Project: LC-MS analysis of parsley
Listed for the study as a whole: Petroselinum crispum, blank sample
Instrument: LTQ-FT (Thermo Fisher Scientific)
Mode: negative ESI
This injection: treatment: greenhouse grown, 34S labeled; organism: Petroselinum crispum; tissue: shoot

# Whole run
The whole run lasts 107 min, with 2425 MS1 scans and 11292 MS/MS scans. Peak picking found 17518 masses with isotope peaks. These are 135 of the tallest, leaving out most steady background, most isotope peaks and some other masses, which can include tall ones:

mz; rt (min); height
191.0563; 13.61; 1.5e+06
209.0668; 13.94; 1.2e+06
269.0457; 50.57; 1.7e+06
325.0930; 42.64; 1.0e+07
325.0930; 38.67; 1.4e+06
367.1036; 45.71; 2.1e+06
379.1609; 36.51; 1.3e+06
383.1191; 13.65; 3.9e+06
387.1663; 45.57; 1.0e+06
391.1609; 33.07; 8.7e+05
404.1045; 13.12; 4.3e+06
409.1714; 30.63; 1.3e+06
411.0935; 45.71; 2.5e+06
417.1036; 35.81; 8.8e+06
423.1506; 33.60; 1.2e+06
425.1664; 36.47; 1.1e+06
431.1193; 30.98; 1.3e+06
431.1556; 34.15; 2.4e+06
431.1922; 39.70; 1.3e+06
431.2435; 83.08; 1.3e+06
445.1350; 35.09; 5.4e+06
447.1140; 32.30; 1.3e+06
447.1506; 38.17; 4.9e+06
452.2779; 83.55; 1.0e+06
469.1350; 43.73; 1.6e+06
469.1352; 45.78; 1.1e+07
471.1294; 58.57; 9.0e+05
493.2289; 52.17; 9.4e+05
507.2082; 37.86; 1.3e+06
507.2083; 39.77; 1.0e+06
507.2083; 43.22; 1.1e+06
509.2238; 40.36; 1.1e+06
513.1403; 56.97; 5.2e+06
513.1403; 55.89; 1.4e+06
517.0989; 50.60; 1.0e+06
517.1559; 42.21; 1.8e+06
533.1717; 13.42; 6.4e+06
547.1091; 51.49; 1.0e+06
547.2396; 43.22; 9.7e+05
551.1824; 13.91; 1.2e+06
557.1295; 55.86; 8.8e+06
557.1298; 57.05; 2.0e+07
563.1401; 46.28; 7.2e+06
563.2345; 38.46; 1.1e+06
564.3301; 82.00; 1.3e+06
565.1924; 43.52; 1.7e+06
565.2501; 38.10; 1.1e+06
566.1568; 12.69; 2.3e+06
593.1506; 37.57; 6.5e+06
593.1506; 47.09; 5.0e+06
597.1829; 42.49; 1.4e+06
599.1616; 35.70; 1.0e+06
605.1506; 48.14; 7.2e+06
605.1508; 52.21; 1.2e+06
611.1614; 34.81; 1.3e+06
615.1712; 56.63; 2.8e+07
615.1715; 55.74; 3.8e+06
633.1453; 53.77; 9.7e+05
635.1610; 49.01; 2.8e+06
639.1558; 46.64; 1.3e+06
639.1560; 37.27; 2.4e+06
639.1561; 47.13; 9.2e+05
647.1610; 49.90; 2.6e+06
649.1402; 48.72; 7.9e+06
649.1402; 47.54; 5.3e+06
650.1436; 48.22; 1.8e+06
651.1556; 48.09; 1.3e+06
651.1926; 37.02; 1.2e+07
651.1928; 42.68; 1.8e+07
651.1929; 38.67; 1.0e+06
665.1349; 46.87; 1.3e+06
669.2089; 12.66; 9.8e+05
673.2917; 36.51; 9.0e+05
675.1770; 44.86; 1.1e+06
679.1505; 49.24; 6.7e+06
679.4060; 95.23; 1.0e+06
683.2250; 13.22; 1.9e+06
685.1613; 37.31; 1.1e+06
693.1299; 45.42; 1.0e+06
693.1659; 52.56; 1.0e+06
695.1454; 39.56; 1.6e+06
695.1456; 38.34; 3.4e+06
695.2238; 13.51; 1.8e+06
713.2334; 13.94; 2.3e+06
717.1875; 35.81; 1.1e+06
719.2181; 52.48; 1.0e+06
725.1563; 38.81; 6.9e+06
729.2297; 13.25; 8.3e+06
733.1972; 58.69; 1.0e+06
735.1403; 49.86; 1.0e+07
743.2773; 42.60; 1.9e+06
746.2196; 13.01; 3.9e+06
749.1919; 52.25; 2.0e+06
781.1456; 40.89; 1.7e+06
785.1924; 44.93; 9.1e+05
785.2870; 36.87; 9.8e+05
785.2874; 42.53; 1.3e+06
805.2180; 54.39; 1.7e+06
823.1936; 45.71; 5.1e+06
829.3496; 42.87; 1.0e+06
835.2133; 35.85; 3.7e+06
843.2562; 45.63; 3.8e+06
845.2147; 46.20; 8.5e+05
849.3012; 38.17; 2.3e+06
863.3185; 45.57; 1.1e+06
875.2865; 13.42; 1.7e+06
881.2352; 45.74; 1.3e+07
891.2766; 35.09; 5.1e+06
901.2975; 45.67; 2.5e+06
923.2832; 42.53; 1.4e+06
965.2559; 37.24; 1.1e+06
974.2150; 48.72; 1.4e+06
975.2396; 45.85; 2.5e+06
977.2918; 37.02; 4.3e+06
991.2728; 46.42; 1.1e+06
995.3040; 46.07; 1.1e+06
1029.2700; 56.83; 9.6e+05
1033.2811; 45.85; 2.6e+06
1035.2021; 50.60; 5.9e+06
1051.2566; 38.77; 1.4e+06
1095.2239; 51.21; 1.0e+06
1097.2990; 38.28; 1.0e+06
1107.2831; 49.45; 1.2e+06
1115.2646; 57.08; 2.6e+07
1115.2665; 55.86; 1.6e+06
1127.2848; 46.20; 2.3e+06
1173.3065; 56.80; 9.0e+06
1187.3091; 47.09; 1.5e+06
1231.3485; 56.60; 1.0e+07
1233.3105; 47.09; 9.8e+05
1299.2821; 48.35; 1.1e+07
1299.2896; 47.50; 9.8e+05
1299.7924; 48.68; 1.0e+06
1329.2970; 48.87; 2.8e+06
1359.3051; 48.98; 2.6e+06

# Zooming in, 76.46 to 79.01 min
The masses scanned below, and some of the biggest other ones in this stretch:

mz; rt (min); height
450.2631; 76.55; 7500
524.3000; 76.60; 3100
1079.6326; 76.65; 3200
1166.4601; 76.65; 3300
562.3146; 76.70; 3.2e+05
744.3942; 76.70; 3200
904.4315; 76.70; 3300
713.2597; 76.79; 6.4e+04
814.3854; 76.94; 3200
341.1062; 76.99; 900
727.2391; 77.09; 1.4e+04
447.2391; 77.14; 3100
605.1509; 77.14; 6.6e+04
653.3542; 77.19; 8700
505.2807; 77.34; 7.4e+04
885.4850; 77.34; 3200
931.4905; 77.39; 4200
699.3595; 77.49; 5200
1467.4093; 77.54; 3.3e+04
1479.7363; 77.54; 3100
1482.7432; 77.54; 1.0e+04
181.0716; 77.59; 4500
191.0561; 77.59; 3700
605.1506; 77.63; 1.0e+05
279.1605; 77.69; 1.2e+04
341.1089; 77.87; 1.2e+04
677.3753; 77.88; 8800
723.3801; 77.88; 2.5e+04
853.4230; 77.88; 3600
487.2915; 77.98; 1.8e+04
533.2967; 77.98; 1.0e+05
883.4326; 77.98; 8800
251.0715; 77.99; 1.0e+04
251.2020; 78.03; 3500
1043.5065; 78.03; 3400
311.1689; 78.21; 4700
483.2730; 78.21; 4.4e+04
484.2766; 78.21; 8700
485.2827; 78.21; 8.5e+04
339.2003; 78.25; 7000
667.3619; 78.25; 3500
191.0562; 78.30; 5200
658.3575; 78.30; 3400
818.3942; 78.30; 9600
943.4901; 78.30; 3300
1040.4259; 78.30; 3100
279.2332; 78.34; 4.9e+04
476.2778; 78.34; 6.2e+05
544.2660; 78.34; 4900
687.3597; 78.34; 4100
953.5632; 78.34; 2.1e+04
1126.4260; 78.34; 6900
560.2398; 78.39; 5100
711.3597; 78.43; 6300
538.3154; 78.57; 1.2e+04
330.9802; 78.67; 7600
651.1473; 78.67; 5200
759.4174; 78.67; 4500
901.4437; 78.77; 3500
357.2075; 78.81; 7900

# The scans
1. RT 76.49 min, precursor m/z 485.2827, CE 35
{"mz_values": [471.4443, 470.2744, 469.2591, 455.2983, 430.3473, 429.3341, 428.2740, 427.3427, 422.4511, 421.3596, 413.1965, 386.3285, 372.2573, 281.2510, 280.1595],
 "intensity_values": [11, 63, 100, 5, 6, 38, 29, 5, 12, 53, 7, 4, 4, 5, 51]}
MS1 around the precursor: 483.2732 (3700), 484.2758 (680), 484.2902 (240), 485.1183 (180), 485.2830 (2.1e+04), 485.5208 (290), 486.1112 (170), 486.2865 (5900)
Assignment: Best ion formula, uncertain: C29H42O4P-. Some main peaks are unassigned, so the spectrum may be mixed.

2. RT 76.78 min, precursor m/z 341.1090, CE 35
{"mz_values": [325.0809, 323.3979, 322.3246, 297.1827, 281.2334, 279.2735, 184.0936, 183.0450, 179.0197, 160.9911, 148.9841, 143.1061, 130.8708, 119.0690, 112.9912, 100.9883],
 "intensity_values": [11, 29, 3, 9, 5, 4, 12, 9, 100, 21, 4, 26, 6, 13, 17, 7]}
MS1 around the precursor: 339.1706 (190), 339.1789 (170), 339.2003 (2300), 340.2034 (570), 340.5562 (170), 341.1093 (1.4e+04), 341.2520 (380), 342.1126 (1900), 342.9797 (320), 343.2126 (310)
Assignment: Candidate ion formulas, none certain: C13H17N4O7- 0.09.

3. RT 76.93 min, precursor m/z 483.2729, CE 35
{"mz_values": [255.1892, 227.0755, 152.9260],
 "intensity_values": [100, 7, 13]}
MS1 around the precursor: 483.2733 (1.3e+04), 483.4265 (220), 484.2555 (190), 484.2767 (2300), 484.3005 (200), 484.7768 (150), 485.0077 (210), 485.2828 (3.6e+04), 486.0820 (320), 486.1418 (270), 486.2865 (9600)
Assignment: Best ion formula, uncertain: C22H44O9P-.

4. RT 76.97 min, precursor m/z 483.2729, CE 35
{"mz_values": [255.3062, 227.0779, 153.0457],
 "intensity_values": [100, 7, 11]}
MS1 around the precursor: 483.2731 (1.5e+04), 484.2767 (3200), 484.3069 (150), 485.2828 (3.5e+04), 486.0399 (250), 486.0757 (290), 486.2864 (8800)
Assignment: Best ion formula, uncertain: C22H44O9P-. A better scan would help confirm this.
Peak formulas, by exact mass: 255.3062 C18H39-

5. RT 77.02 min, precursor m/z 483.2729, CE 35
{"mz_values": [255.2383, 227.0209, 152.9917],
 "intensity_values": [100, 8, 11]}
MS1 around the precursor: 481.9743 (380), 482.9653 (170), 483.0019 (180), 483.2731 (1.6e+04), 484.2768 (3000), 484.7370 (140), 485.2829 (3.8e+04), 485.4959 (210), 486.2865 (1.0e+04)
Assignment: Best ion formula, uncertain: C22H44O9P-. A better scan would help confirm this. Some main peaks are unassigned, so the spectrum may be mixed.

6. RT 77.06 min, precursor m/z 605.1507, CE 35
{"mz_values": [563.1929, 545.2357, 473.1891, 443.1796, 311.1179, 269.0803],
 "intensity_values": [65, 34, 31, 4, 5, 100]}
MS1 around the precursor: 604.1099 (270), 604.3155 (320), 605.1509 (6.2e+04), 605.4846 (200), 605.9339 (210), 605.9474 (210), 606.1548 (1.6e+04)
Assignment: Ion formula C28H29O15-; adduct and structure open. A better scan would help confirm this. Some main peaks are unassigned, so the spectrum may be mixed.

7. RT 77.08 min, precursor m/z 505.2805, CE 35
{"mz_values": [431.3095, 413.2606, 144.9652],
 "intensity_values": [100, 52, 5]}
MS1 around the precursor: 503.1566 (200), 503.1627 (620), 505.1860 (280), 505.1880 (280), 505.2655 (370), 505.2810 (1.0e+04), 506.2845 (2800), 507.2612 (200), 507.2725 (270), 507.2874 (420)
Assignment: Ion formula C28H41O8-; adduct and structure open. A better scan would help confirm this. Some main peaks are unassigned, so the spectrum may be mixed.

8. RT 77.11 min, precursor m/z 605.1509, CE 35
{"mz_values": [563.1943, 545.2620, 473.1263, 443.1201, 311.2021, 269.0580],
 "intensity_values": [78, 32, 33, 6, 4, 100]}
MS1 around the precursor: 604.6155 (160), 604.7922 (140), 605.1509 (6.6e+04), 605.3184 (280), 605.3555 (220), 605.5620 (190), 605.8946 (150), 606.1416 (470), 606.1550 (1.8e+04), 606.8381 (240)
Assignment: Ion formula C28H29O15-; adduct and structure open. A better scan would help confirm this. Some main peaks are unassigned, so the spectrum may be mixed.

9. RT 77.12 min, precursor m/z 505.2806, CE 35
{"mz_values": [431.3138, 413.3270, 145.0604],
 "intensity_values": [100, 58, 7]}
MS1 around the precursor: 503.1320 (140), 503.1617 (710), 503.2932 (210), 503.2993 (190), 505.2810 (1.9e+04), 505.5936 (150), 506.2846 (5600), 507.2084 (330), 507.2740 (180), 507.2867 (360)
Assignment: Ion formula C28H41O8-; adduct and structure open. A better scan would help confirm this. Some main peaks are unassigned, so the spectrum may be mixed.

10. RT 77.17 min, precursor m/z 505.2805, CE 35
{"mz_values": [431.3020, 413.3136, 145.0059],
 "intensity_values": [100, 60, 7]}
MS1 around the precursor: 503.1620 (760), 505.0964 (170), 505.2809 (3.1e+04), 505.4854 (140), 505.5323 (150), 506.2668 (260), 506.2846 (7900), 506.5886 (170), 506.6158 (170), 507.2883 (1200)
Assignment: Ion formula C28H41O8-; adduct and structure open. A better scan would help confirm this. Some main peaks are unassigned, so the spectrum may be mixed.

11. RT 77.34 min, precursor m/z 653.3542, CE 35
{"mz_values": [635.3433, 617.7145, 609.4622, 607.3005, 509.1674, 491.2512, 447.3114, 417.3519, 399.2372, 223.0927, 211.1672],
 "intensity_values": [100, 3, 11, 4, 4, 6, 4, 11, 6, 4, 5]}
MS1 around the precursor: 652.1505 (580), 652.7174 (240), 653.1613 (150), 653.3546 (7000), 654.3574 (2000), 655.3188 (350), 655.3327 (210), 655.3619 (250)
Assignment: Neutral losses: H2O to 635.3433. Candidate ion formulas, none certain: C35H49N4O8- 0.13.

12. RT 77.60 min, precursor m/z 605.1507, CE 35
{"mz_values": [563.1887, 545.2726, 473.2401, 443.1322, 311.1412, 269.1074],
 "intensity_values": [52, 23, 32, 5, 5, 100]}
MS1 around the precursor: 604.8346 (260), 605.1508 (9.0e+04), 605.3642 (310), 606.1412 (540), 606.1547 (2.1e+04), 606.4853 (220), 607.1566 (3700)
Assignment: Ion formula C28H29O15-; adduct and structure open. A better scan would help confirm this. Some main peaks are unassigned, so the spectrum may be mixed.

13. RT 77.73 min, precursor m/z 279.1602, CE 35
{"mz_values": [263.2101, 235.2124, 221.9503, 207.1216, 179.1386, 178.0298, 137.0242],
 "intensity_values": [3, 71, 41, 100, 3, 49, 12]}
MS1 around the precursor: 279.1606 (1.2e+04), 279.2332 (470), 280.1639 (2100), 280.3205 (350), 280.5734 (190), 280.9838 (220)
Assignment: Best ion formula, uncertain: C16H23O4-. A better scan would help confirm this. Some main peaks are unassigned, so the spectrum may be mixed.

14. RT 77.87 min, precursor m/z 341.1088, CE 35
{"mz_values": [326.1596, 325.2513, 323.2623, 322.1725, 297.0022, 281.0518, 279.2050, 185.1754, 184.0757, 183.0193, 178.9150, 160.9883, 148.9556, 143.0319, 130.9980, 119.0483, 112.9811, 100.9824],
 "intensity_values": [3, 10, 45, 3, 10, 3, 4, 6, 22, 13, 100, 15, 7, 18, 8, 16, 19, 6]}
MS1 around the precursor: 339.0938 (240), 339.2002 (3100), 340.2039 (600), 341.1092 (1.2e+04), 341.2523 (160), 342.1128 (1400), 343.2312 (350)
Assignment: Best ion formula, uncertain: C12H21O11-. Some main peaks are unassigned, so the spectrum may be mixed.

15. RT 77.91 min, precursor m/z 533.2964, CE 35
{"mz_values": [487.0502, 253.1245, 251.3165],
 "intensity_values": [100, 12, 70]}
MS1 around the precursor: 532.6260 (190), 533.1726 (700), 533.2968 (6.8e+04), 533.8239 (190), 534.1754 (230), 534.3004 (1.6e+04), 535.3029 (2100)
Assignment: Ion formula C26H45O11-; adduct and structure open. A better scan would help confirm this. Some main peaks are unassigned, so the spectrum may be mixed.

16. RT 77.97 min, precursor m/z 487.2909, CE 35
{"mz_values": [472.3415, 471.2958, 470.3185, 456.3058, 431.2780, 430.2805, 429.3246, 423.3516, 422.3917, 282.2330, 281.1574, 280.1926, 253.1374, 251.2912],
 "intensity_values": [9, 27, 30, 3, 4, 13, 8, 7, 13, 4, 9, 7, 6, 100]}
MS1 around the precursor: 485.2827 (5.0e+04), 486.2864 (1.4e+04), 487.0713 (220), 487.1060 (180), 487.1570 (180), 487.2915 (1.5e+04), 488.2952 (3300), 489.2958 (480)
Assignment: Best ion formula, uncertain: C25H43O9-. This ion alone may not settle the call. Some main peaks are unassigned, so the spectrum may be mixed.

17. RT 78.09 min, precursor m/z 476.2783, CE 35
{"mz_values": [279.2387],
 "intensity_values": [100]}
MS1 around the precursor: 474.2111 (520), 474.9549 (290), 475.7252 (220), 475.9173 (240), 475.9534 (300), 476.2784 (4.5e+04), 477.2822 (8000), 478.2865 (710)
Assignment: Ion formula C23H43NO7P-; adduct and structure open. A better scan would help confirm this.

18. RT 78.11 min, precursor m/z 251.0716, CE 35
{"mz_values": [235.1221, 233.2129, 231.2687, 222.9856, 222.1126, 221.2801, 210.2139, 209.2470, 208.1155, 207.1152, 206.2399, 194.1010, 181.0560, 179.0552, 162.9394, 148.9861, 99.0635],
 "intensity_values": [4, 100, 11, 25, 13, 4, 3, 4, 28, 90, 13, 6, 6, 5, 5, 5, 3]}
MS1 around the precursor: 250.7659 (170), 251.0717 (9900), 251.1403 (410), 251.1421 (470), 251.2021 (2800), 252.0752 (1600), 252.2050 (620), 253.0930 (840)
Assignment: Best ion formula, uncertain: C16H11O3-. A better scan would help confirm this.

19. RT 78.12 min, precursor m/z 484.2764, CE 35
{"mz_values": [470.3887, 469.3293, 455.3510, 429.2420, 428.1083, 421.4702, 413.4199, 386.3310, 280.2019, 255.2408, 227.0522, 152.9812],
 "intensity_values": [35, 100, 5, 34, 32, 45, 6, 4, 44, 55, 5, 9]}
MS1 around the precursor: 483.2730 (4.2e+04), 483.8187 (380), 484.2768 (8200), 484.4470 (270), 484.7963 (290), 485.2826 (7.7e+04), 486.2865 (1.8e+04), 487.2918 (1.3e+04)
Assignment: Best ion formula, uncertain: C22H44O9P-. What was isolated is the M+1 isotope of that ion.

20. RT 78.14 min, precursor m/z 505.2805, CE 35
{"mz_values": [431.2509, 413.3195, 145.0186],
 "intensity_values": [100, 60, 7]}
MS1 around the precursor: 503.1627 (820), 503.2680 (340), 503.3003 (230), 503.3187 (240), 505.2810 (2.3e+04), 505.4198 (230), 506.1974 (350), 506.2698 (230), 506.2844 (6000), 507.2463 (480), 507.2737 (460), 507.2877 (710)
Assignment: Ion formula C28H41O8-; adduct and structure open. A better scan would help confirm this. Some main peaks are unassigned, so the spectrum may be mixed.

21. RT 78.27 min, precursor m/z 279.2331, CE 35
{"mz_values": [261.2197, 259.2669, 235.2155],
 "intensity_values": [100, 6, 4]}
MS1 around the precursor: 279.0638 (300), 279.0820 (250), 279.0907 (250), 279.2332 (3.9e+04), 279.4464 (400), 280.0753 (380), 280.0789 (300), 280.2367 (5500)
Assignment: Best ion formula, uncertain: C18H31O2-.

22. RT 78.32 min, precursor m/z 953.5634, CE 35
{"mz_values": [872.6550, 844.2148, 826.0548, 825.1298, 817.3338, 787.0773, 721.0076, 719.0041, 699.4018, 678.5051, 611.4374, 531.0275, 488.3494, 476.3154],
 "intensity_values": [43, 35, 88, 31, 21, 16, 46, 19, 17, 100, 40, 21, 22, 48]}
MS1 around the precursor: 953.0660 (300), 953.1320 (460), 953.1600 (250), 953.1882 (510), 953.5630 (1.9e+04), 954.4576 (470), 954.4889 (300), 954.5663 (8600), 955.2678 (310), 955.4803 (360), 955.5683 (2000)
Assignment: Best ion formula, uncertain: C46H87N2O14P2-. This ion alone may not settle the call. Some main peaks are unassigned, so the spectrum may be mixed.

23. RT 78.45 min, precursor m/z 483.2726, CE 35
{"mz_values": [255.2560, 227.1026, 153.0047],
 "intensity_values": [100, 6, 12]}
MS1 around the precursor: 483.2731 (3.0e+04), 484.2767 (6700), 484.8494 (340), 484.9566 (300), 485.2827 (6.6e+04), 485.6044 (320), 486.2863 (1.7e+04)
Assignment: Best ion formula, uncertain: C22H44O9P-. A better scan would help confirm this. Some main peaks are unassigned, so the spectrum may be mixed.

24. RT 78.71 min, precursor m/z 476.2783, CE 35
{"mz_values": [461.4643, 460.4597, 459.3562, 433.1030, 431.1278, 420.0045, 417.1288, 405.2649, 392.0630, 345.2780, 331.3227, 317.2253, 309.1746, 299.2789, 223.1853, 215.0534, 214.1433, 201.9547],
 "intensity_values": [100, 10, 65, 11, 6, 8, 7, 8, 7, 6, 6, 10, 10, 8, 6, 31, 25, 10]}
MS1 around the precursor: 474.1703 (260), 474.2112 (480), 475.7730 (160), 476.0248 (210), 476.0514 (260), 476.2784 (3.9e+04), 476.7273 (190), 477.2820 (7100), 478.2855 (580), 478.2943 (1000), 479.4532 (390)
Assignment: Best ion formula, uncertain: C23H43NO7P-. A better scan would help confirm this. Some main peaks are unassigned, so the spectrum may be mixed.

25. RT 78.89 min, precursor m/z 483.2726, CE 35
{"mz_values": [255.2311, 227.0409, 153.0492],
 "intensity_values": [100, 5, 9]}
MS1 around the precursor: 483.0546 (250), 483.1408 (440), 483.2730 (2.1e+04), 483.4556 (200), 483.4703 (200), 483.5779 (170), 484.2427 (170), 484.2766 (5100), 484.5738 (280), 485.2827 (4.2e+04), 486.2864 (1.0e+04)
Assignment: Ion formula C22H44O9P-; adduct and structure open. A better scan would help confirm this.

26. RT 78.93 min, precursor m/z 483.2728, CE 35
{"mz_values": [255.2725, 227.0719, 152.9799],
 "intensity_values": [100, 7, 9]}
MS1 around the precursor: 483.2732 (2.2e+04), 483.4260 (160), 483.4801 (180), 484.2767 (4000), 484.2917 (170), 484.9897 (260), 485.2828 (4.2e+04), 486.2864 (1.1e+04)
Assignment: Ion formula C22H44O9P-; adduct and structure open. A better scan would help confirm this. Some main peaks are unassigned, so the spectrum may be mixed.

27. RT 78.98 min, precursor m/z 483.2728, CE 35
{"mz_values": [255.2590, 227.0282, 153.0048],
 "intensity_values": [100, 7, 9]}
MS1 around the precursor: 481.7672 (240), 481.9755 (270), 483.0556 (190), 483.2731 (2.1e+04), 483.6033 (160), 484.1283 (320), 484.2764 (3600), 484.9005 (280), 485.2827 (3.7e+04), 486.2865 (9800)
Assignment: Best ion formula, uncertain: C22H44O9P-. Some main peaks are unassigned, so the spectrum may be mixed.

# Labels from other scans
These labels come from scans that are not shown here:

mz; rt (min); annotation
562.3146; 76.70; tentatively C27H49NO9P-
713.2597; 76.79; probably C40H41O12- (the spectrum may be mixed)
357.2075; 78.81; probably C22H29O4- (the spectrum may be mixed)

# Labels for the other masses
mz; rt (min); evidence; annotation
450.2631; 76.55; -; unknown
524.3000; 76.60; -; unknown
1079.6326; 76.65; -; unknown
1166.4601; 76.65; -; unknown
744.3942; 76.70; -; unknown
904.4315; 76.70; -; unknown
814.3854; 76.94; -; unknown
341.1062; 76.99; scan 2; unknown
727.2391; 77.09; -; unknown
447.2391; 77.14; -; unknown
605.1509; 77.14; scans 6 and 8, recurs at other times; probably C28H29O15- (the spectrum may be mixed) (perhaps background, or a peak's tail)
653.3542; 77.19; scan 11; unknown
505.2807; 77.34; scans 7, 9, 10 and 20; probably C28H41O8- (the spectrum may be mixed)
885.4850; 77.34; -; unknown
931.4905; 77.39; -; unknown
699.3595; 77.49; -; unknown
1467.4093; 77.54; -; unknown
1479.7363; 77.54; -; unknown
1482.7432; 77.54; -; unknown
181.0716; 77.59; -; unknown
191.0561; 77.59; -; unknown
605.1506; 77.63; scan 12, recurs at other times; probably C28H29O15- (the spectrum may be mixed) (perhaps background, or a peak's tail)
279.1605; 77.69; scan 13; tentatively C16H23O4- (the spectrum may be mixed)
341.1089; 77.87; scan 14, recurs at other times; tentatively C12H21O11- (the spectrum may be mixed) (perhaps background, or a peak's tail)
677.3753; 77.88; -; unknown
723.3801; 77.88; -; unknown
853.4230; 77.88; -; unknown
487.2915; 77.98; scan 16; tentatively C25H43O9- (the spectrum may be mixed)
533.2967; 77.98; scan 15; probably C26H45O11- (the spectrum may be mixed)
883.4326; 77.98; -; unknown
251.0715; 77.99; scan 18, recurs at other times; tentatively C16H11O3- (perhaps background, or a peak's tail)
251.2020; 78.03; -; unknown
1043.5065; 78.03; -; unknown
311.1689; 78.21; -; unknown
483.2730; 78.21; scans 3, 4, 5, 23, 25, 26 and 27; tentatively C22H44O9P-
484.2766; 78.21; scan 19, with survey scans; probably an isotope peak of 483.2730
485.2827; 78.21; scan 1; tentatively C29H42O4P- (the spectrum may be mixed)
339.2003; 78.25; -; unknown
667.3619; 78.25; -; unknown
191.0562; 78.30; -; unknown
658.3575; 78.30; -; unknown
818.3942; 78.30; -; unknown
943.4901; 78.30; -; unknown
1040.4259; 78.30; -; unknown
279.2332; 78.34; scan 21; tentatively C18H31O2-
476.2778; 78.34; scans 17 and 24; probably C23H43NO7P-
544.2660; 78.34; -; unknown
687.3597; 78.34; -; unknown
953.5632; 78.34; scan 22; tentatively C46H87N2O14P2- (the spectrum may be mixed)
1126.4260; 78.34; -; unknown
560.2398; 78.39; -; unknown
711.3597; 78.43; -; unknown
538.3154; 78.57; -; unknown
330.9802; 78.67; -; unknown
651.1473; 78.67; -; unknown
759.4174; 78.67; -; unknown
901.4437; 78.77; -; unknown